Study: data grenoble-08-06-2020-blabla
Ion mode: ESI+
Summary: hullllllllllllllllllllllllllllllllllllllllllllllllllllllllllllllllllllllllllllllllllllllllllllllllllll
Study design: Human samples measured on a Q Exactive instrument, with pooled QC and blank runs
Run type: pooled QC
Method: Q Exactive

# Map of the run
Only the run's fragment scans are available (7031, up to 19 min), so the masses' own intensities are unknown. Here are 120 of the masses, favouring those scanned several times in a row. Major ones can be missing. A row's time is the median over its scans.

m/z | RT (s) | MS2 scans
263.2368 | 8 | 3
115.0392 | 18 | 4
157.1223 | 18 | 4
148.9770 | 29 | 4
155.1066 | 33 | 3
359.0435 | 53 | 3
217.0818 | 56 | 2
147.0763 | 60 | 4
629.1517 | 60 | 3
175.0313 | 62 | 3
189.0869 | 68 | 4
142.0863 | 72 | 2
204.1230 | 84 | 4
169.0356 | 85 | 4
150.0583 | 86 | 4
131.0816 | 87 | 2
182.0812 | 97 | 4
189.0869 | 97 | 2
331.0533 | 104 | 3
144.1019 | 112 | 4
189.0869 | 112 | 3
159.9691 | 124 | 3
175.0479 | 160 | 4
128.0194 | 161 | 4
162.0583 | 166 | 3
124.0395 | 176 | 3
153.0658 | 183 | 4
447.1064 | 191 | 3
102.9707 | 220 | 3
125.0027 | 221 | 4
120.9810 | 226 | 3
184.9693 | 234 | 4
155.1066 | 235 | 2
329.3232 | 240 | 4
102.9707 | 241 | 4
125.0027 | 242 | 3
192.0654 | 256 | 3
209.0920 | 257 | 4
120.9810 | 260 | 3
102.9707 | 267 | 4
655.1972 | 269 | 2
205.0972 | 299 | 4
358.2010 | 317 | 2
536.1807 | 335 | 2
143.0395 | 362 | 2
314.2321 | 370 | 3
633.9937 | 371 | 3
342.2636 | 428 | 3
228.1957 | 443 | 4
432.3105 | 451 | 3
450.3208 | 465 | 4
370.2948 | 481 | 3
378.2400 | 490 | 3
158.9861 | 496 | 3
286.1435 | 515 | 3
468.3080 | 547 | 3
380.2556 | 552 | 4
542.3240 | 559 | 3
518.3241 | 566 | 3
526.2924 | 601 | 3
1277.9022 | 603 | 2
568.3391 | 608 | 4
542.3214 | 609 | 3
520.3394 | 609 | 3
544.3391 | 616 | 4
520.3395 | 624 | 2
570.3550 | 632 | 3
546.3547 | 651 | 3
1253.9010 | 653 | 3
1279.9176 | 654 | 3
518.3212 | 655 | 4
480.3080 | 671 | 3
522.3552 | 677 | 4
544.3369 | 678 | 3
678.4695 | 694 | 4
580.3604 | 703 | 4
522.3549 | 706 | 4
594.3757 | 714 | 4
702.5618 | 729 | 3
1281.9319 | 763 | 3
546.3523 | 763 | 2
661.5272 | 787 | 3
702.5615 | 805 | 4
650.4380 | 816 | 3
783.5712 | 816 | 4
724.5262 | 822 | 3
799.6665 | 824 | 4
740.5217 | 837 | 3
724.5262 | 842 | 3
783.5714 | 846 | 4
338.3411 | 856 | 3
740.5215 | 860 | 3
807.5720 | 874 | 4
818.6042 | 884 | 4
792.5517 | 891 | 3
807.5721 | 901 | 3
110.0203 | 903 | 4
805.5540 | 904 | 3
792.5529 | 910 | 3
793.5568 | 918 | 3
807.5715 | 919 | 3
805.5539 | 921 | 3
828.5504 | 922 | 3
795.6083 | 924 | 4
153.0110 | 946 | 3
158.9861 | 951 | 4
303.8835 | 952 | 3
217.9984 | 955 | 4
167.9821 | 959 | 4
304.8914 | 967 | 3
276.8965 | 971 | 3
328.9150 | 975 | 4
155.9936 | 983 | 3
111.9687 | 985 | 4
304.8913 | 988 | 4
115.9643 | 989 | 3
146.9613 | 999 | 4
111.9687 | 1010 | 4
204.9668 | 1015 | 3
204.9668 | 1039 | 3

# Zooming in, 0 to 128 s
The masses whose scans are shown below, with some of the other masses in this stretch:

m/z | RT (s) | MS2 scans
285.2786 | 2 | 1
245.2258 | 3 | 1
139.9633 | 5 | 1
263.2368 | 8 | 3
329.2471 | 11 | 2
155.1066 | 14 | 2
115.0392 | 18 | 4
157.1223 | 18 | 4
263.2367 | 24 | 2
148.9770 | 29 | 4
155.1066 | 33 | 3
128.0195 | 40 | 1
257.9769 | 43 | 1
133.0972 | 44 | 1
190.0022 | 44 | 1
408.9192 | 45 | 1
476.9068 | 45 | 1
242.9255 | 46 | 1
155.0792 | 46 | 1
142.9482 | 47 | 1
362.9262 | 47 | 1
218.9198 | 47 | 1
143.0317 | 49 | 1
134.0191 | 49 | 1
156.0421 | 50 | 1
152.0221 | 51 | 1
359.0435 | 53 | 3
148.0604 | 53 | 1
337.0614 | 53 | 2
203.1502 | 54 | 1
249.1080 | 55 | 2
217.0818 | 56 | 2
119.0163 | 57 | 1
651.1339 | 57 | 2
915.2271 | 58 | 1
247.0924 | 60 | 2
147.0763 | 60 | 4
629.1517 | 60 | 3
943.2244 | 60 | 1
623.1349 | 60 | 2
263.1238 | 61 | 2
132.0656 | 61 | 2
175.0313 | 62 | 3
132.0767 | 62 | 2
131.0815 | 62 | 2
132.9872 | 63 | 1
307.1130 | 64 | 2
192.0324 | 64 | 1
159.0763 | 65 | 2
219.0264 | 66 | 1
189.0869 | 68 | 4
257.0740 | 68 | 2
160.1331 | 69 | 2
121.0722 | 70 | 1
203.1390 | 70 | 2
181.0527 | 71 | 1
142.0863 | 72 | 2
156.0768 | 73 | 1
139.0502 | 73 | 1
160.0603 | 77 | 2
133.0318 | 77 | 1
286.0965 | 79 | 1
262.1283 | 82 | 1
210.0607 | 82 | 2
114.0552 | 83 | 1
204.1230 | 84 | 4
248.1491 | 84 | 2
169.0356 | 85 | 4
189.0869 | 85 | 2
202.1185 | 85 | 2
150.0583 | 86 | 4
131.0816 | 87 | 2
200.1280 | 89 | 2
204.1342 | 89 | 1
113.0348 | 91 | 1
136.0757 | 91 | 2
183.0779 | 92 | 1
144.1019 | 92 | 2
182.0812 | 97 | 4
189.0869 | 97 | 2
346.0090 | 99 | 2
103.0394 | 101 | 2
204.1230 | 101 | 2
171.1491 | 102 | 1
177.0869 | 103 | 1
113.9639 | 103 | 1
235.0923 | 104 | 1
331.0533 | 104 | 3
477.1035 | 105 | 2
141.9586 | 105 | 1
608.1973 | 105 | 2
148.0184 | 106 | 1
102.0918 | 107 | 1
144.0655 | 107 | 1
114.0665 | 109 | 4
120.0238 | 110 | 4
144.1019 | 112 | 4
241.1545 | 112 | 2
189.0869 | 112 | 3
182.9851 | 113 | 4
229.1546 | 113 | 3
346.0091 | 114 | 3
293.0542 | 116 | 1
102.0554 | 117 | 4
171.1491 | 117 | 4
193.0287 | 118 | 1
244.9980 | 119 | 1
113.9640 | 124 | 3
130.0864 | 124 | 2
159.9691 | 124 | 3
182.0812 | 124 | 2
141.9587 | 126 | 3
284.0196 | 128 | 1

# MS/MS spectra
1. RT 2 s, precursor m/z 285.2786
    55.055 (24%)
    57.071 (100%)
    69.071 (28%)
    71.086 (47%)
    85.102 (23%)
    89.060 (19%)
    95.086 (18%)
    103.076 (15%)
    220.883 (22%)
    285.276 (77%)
Low-mass fragments fit 103.076 C5H11O2+, 89.060 C4H9O2+, 85.102 C6H13+, 71.086 C5H11+, 69.071 C5H9+. Possible markers: 89.060 (polyethylene glycol unit).

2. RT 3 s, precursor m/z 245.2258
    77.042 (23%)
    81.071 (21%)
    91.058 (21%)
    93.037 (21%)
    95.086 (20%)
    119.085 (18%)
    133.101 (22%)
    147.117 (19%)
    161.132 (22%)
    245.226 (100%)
Ion formula C18H29+; adduct and structure open. Confidence 1.00.
Candidates for C18H30O [M+H-H2O]+, with the chance of each:
- octadeca-7,9,12,15-tetraen-6-ol, CCC=CCC=CCC=CC=CC(O)CCCCC 44%
- octadeca-3,6,10,12-tetraen-9-ol, CCC=CCC=CCC(O)C=CC=CCCCCC 6%
- octadeca-4,6,9,12-tetraen-3-ol, CCCCCC=CCC=CCC=CC=CC(O)CC 4%
- not listed 46%
Peak formulas, by exact mass:
- 245.226 = C18H29+ precursor
- 161.132 = C12H17+
- 147.117 = C11H15+
- 133.101 = C10H13+
- 119.085 = C9H11+
- 95.086 = C7H11+
- 81.071 = C6H9+

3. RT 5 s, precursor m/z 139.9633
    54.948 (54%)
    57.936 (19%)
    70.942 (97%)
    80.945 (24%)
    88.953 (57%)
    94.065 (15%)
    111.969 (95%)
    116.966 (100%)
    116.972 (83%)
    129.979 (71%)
Reads as inorganic or metal-containing ion. Confidence 0.80.

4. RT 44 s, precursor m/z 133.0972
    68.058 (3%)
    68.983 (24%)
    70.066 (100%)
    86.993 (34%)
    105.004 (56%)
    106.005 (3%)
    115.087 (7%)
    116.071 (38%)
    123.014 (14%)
[M+H]+ of C5H12N2O2, probably Ornithine, NCCCC(N)C(=O)O. Confidence 0.84. Class: Carboxylic acids and derivatives.
Candidates for C5H12N2O2 [M+H]+, with the chance of each:
- Ornithine, NCCCC(N)C(=O)O 84%
- not listed 16%
Peak formulas, by exact mass:
- 116.071 = C5H10NO2+
- 115.087 = C5H11N2O+
- 70.066 = C4H8N+

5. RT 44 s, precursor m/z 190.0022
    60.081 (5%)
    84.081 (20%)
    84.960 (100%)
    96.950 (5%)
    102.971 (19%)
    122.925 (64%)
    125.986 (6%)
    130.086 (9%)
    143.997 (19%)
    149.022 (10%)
Reads as inorganic or metal-containing ion. Confidence 0.80.

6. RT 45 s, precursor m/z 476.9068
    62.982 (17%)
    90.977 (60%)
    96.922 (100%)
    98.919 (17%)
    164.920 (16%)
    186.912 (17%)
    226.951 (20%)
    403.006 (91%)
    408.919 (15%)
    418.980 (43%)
Reads as inorganic or metal-containing ion. Confidence 0.80.

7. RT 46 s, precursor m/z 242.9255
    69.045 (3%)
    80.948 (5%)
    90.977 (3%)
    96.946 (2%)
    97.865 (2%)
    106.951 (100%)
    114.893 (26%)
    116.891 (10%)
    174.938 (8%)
Reads as inorganic or metal-containing ion. Confidence 0.80.

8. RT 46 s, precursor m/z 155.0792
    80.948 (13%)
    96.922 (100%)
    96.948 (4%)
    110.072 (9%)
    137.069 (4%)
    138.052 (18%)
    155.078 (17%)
Comes out with scan 4, and the two masses fit one molecule, C5H12N2O2, as [M+H]+ there and [M+Na]+ here. So this ion is probably C5H12N2NaO2+.

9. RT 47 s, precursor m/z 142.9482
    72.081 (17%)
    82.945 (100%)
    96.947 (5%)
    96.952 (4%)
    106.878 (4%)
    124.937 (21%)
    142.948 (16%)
Losses from the precursor: H2O to 124.937.

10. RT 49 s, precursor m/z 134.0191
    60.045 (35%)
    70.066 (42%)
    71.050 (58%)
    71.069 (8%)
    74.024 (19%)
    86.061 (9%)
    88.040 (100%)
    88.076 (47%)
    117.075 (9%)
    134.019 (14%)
Unassigned.

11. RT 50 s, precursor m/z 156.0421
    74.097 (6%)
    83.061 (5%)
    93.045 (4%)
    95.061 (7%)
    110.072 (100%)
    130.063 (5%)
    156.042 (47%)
No confident match or formula.

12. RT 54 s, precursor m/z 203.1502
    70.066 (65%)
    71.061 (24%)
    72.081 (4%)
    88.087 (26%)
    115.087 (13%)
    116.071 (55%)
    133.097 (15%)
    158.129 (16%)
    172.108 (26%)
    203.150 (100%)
Tentatively Symmetric dimethylarginine, CN=C(NC)NCCCC(N)C(=O)O (C8H18N4O2, [M+H]+). Confidence 0.52. Class: Carboxylic acids and derivatives.
Candidates for C8H18N4O2 [M+H]+, with the chance of each:
- Symmetric dimethylarginine, CN=C(NC)NCCCC(N)C(=O)O 52%
- N,N-dimethylarginine, [H]N=C(NCCCC(N)C(=O)O)N(C)C 12%
- not listed 36%
Peak formulas, by exact mass:
- 203.150 = C8H19N4O2+ precursor
- 172.108 = C7H14N3O2+
- 158.129 = C7H16N3O+
- 133.097 = C5H13N2O2+
- 116.071 = C5H10NO2+
- 115.087 = C5H11N2O+
- 88.087 = C3H10N3+
- 72.081 = C4H10N+
- 71.061 = C3H7N2+
- 70.066 = C4H8N+

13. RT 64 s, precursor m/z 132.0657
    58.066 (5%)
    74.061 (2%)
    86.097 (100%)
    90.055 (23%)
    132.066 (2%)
Ion formula C5H10NO3+; adduct and structure open. May be an in-source fragment. Much of the strong signal is not assigned to this ion.

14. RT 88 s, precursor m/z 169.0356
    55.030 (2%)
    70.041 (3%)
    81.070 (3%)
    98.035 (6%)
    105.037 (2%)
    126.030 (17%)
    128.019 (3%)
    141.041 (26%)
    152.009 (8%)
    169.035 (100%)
[M+H]+ of C5H4N4O3, probably Uric acid, O=c1[nH]c(=O)c2[nH]c(O)nc2[nH]1. Confidence 0.86. Class: Imidazopyrimidines.
Candidates for C5H4N4O3 [M+H]+, with the chance of each:
- Uric acid, O=c1[nH]c(=O)c2[nH]c(O)nc2[nH]1 86%
- 2,4-dihydro-1H-pyrazolo[4,3-d]pyrimidine-3,5,7-trione, O=c1[nH]c(=O)c2[nH][nH]c(=O)c2[nH]1 4%
- not listed 10%
Peak formulas, by exact mass:
- 169.035 = C5H5N4O3+ precursor
- 141.041 = C4H5N4O2+
- 126.030 = C4H4N3O2+
- 98.035 = C3H4N3O+
- 55.030 = C2H3N2+

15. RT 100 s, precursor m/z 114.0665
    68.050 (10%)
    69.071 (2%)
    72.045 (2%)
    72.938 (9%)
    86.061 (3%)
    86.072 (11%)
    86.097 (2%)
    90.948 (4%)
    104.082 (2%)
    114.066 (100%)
Ion formula probably C4H8N3O+.

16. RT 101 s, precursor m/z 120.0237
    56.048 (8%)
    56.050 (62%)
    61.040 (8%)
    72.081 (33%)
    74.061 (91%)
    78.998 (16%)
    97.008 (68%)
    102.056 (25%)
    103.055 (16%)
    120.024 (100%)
Unassigned.

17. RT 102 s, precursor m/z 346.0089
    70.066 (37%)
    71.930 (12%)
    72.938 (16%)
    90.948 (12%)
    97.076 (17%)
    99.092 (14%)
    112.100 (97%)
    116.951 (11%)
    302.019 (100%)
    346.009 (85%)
Likely iron adduct ion: FeC10H14N2O8+. Confidence 0.67.

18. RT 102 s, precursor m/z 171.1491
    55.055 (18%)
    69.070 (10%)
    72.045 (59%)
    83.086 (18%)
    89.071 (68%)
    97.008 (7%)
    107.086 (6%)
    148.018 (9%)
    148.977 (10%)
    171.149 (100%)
Ion C9H19N2O+, likely [M+H]+ of C9H18N2O; structure open. Confidence 0.89.
Candidates for C9H18N2O [M+H]+, with the chance of each:
- 3-Cyclohexyl-1,1-dimethylurea, CN(C)C(=O)NC1CCCCC1 48%
- not listed 52%
Peak formulas, by exact mass:
- 171.149 = C9H19N2O+ precursor
- 107.086 = C8H11+
- 89.071 = C3H9N2O+
- 83.086 = C6H11+
- 72.045 = C3H6NO+
- 69.070 = C5H9+
- 55.055 = C4H7+

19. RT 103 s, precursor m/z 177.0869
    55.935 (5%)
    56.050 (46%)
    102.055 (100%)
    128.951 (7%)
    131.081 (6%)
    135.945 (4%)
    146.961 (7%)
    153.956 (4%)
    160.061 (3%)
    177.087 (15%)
[M+H]+ of C6H12N2O4, probably Ethylenediaminediacetic acid, O=C(O)CNCCNCC(=O)O. Confidence 0.71. Class: Carboxylic acids and derivatives.
Candidates for C6H12N2O4 [M+H]+, with the chance of each:
- Ethylenediaminediacetic acid, O=C(O)CNCCNCC(=O)O 71%
- 2-[2-aminoethyl(carboxymethyl)amino]acetic acid, NCCN(CC(=O)O)CC(=O)O 11%
- not listed 18%
Peak formulas, by exact mass:
- 177.087 = C6H13N2O4+ precursor
- 131.081 = C5H11N2O2+
- 102.055 = C4H8NO2+ (piece *CCNCC(=O)O)
- 56.050 = C3H6N+

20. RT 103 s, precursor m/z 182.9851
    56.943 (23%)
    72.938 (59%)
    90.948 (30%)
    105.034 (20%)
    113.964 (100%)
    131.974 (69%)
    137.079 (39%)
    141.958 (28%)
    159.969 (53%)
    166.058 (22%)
Reads as inorganic or metal-containing ion. This scan alone may not settle the call. Confidence 0.78.

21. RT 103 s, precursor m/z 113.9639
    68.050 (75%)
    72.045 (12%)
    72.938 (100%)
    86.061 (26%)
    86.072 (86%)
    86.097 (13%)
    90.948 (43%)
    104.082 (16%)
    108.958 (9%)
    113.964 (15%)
Likely iron adduct ion: FeC2H4NO+. Confidence 0.97.

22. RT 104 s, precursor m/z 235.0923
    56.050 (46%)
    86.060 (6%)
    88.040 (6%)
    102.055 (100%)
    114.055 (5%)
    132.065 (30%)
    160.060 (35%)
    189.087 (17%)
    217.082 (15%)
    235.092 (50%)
[M+H]+ of C8H14N2O6, probably Ethylenediaminetriacetic acid, O=C(O)CNCCN(CC(=O)O)CC(=O)O. Confidence 0.71.
Candidates for C8H14N2O6 [M+H]+, with the chance of each:
- Ethylenediaminetriacetic acid, O=C(O)CNCCN(CC(=O)O)CC(=O)O 71%
- not listed 29%
Peak formulas, by exact mass:
- 235.092 = C8H15N2O6+ precursor
- 217.082 = C8H13N2O5+
- 189.087 = C7H13N2O4+
- 160.060 = C6H10NO4+ (piece *CCN(CC(=O)O)CC(=O)O)
- 132.065 = C5H10NO3+
- 114.055 = C5H8NO2+
- 102.055 = C4H8NO2+ (piece *CCNCC(=O)O)
- 88.040 = C3H6NO2+
- 86.060 = C4H8NO+
- 56.050 = C3H6N+

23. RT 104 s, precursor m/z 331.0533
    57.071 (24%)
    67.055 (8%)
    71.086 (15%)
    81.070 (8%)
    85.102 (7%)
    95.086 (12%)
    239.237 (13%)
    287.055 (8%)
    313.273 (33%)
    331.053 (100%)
Low-mass fragments fit 95.086 C7H11+, 85.102 C6H13+, 81.070 C6H9+, 71.086 C5H11+, 67.055 C5H7+.

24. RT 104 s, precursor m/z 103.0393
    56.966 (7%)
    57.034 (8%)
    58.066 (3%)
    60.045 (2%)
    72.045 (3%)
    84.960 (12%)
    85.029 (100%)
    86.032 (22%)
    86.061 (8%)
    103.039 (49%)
Ion formula probably C4H7O3+. Confidence 0.58.
Peak formulas, by exact mass:
- 103.039 = C4H7O3+ precursor
- 85.029 = C4H5O2+
- 57.034 = C3H5O+

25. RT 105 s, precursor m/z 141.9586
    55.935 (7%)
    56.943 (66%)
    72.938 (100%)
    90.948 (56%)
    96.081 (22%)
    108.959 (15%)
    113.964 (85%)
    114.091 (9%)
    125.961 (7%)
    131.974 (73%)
Reads as inorganic or metal-containing ion. Confidence 0.80.

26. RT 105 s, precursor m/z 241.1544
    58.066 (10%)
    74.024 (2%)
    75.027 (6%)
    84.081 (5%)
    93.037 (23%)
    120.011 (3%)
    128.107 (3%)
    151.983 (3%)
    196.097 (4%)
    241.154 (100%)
Ion formula probably C12H21N2O3+. This spectrum alone may not be enough to confirm it.

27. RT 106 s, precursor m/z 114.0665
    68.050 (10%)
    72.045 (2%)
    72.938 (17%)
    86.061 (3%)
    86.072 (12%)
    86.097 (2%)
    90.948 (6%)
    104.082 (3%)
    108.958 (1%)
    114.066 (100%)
Ion formula probably C4H8N3O+.

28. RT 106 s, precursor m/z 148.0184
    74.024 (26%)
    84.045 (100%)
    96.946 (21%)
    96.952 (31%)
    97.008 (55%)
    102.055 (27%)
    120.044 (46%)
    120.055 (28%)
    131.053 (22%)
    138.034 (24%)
Low-mass fragments fit 84.045 C4H6NO+, 74.024 C2H4NO2+. Possible markers: 84.045 (glutamate or glutamine fragment).

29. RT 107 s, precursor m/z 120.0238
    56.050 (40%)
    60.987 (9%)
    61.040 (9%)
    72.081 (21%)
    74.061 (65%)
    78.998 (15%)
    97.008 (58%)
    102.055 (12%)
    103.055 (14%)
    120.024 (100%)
Unassigned.

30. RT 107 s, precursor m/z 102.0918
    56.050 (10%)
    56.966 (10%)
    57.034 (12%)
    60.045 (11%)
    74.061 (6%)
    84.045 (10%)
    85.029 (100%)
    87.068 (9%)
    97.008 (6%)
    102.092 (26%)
Ion formula probably C5H12NO+. Much of the strong signal is not assigned to this ion.

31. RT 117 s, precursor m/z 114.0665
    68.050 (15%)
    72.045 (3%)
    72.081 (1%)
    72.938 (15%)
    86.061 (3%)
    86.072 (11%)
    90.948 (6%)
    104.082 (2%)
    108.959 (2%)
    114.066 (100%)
Ion formula probably C4H8N3O+.

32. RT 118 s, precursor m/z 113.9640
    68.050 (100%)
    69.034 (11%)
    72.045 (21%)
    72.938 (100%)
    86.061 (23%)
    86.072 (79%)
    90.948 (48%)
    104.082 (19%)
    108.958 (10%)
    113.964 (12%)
Likely iron adduct ion: FeC2H4NO+. Confidence 0.97.

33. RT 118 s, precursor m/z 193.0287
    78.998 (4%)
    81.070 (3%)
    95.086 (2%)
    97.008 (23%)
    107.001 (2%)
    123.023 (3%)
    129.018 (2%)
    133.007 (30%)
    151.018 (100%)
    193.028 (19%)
Losses from the precursor: C2H2O to 151.018, C2H4O2 to 133.007.

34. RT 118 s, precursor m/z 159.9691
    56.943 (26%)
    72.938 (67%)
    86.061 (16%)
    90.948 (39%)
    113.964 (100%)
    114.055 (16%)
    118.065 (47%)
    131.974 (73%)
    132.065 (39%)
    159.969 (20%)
Reads as inorganic or metal-containing ion. Confidence 0.80.

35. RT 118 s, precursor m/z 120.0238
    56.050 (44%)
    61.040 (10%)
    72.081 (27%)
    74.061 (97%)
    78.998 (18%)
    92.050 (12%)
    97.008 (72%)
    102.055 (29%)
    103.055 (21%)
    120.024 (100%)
No confident match or formula.

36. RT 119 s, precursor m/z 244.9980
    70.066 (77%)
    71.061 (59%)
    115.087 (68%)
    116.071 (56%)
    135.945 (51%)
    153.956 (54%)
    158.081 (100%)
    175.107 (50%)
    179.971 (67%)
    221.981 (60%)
Likely iron adduct ion: FeC7H11NO5+. Confidence 0.78.

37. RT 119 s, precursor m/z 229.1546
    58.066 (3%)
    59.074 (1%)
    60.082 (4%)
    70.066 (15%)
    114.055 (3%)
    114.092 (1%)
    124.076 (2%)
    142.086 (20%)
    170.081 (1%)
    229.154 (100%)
[M]+ of C11H21N2O3, probably Tmap, CC(C(=O)N1CCCC1C(=O)[O-])[N+](C)(C)C. Confidence 0.71. Class: Carboxylic acids and derivatives.
Candidates for C11H20N2O3 [M]+, with the chance of each:
- Tmap, CC(C(=O)N1CCCC1C(=O)[O-])[N+](C)(C)C 71%
- not listed 29%
Peak formulas, by exact mass:
- 229.154 = C11H21N2O3+ precursor
- 142.086 = C7H12NO2+
- 124.076 = C7H10NO+
- 114.055 = C5H8NO2+
- 70.066 = C4H8N+ pyrrolinium (proline/pyrrolidine immonium)
- 60.082 = C3H10N+ protonated trimethylamine
- 58.066 = C3H8N+

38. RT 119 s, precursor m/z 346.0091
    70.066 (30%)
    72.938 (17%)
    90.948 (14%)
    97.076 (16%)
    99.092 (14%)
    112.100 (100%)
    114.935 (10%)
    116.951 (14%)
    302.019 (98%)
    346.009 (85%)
Likely iron adduct ion: FeC10H14N2O8+. Confidence 0.67.

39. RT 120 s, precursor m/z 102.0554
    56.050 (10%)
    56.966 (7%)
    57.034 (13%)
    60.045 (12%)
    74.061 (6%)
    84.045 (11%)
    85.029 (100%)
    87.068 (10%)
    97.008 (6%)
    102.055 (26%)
Ion C4H8NO2+, likely [M+H]+ of C4H7NO2; structure open. Confidence 0.75.
Candidates for C4H7NO2 [M+H]+, with the chance of each:
- Acetoacetamide, CC(=O)CC(N)=O 27%
- not listed 73%
Peak formulas, by exact mass:
- 102.055 = C4H8NO2+ precursor
- 85.029 = C4H5O2+
- 84.045 = C4H6NO+
- 74.061 = C3H8NO+
- 60.045 = C2H6NO+
- 57.034 = C3H5O+
- 56.050 = C3H6N+

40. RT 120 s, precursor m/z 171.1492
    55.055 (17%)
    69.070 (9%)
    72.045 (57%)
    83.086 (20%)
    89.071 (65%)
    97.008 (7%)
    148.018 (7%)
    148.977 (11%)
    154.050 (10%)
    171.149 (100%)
Ion C9H19N2O+, likely [M+H]+ of C9H18N2O; structure open. Confidence 0.88.
Candidates for C9H18N2O [M+H]+, with the chance of each:
- 3-Cyclohexyl-1,1-dimethylurea, CN(C)C(=O)NC1CCCCC1 47%
- not listed 53%
Peak formulas, by exact mass:
- 171.149 = C9H19N2O+ precursor
- 89.071 = C3H9N2O+
- 83.086 = C6H11+
- 72.045 = C3H6NO+
- 69.070 = C5H9+
- 55.055 = C4H7+

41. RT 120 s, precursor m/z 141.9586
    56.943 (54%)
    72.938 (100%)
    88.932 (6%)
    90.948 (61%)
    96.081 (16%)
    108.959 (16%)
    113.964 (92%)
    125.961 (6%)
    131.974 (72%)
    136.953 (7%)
Reads as inorganic or metal-containing ion. Confidence 0.80.

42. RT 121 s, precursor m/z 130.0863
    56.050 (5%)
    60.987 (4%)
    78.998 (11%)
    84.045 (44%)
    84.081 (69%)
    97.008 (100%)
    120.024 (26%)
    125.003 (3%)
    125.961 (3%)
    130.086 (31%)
Ion formula C6H12NO2+; adduct and structure open.

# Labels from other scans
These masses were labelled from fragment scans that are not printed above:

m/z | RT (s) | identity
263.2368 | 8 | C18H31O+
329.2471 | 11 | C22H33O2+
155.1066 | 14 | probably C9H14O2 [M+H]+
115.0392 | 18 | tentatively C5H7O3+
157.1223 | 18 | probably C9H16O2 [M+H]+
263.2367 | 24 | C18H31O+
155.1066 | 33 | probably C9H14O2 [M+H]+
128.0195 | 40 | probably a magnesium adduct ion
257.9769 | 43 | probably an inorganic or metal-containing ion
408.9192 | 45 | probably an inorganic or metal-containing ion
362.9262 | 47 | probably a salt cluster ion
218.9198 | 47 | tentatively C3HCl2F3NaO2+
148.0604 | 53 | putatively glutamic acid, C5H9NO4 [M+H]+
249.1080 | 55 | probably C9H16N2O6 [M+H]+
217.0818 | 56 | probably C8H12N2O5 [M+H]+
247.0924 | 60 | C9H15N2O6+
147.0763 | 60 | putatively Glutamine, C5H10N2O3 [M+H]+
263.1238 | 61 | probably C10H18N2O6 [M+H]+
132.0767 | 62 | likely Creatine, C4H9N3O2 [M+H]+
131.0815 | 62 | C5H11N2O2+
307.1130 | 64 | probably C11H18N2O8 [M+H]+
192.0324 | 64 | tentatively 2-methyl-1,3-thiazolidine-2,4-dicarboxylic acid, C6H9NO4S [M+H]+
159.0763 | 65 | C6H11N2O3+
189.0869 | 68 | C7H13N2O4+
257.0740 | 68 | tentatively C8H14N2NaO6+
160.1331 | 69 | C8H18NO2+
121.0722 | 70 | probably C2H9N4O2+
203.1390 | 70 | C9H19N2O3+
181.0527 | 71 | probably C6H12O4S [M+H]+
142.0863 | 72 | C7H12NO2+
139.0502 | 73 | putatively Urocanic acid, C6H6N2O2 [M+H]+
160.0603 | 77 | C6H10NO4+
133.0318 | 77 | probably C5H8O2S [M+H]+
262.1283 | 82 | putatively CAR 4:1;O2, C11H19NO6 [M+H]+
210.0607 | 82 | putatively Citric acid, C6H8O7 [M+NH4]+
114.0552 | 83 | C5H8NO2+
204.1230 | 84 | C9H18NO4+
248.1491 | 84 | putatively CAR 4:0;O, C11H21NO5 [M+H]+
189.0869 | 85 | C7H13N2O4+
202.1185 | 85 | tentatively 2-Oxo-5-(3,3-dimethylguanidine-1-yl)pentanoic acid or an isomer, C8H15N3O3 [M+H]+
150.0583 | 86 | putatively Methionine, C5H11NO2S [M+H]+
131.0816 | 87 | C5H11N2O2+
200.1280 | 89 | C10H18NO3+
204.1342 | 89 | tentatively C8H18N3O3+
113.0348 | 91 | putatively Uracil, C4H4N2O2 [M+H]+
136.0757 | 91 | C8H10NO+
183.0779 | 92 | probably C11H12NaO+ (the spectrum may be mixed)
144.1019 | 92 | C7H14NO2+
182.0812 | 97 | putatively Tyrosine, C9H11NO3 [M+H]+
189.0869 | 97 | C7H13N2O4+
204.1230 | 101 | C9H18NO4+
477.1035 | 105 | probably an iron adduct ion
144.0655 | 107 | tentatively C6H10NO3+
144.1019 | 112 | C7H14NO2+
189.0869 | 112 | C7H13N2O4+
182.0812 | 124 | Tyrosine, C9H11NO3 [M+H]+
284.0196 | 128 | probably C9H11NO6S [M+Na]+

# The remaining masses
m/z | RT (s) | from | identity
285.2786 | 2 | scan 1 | unknown
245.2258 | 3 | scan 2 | C18H29+
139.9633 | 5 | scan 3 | probably an inorganic or metal-containing ion
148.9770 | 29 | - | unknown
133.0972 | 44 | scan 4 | likely Ornithine, C5H12N2O2 [M+H]+
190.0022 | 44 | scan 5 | probably an inorganic or metal-containing ion
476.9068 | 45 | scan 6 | probably an inorganic or metal-containing ion
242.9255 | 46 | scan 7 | probably an inorganic or metal-containing ion
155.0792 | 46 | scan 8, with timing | probably [M+Na]+ of the molecule that gives 133.0972 (likely Ornithine)
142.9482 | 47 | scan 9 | unknown
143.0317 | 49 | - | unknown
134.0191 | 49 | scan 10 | unknown
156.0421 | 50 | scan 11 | unknown
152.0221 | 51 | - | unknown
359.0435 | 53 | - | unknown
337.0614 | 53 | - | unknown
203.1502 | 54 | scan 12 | tentatively Symmetric dimethylarginine, C8H18N4O2 [M+H]+
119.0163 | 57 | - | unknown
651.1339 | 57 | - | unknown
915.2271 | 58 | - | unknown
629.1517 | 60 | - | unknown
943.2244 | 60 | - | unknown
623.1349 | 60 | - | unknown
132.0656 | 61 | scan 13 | probably C5H10NO3+ (the spectrum may be mixed)
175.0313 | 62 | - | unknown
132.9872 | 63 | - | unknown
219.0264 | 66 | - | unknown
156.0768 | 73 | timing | probably [M+NH4]+ of the molecule that gives 139.0502 (putatively Urocanic acid)
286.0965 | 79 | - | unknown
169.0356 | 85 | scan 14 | likely Uric acid, C5H4N4O3 [M+H]+
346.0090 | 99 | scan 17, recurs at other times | probably an iron adduct ion (perhaps background, or a peak's tail)
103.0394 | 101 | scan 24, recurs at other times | tentatively C4H7O3+ (perhaps background, or a peak's tail)
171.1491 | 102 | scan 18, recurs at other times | probably C9H18N2O [M+H]+ (perhaps background, or a peak's tail)
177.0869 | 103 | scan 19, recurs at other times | likely Ethylenediaminediacetic acid, C6H12N2O4 [M+H]+ (perhaps background, or a peak's tail)
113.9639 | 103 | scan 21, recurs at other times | probably an iron adduct ion (perhaps background, or a peak's tail)
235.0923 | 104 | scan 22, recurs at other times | likely Ethylenediaminetriacetic acid, C8H14N2O6 [M+H]+ (perhaps background, or a peak's tail)
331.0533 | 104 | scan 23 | unknown
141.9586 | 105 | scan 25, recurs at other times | probably an inorganic or metal-containing ion (perhaps background, or a peak's tail)
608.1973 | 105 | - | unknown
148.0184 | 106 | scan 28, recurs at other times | unknown (perhaps background, or a peak's tail)
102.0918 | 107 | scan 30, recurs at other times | tentatively C5H12NO+ (the spectrum may be mixed) (perhaps background, or a peak's tail)
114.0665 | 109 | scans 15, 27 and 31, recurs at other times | tentatively C4H8N3O+ (perhaps background, or a peak's tail)
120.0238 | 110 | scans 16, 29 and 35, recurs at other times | unknown (perhaps background, or a peak's tail)
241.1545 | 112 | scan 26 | tentatively C12H21N2O3+
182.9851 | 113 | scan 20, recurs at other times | probably an inorganic or metal-containing ion (perhaps background, or a peak's tail)
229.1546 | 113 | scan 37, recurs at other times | likely Tmap, C11H21N2O3 [M]+ (perhaps background, or a peak's tail)
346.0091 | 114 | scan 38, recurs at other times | probably an iron adduct ion (perhaps background, or a peak's tail)
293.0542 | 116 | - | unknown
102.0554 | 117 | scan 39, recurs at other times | probably C4H7NO2 [M+H]+ (perhaps background, or a peak's tail)
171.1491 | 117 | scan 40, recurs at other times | probably C9H18N2O [M+H]+ (perhaps background, or a peak's tail)
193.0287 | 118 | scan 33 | unknown
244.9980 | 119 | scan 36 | probably an iron adduct ion
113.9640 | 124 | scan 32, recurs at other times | probably an iron adduct ion (perhaps background, or a peak's tail)
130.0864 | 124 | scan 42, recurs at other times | probably C6H12NO2+ (perhaps background, or a peak's tail)
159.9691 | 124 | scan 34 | probably an inorganic or metal-containing ion
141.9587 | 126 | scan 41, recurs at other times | probably an inorganic or metal-containing ion (perhaps background, or a peak's tail)

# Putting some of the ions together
- At 44 s, 2 masses probably come from one molecule, likely Ornithine (C5H12N2O2): 133.0972 [M+H]+ and 155.0792 [M+Na]+.
- At 73 s, 2 masses probably come from one molecule, putatively Urocanic acid (C6H6N2O2): 139.0502 [M+H]+ and 156.0768 [M+NH4]+.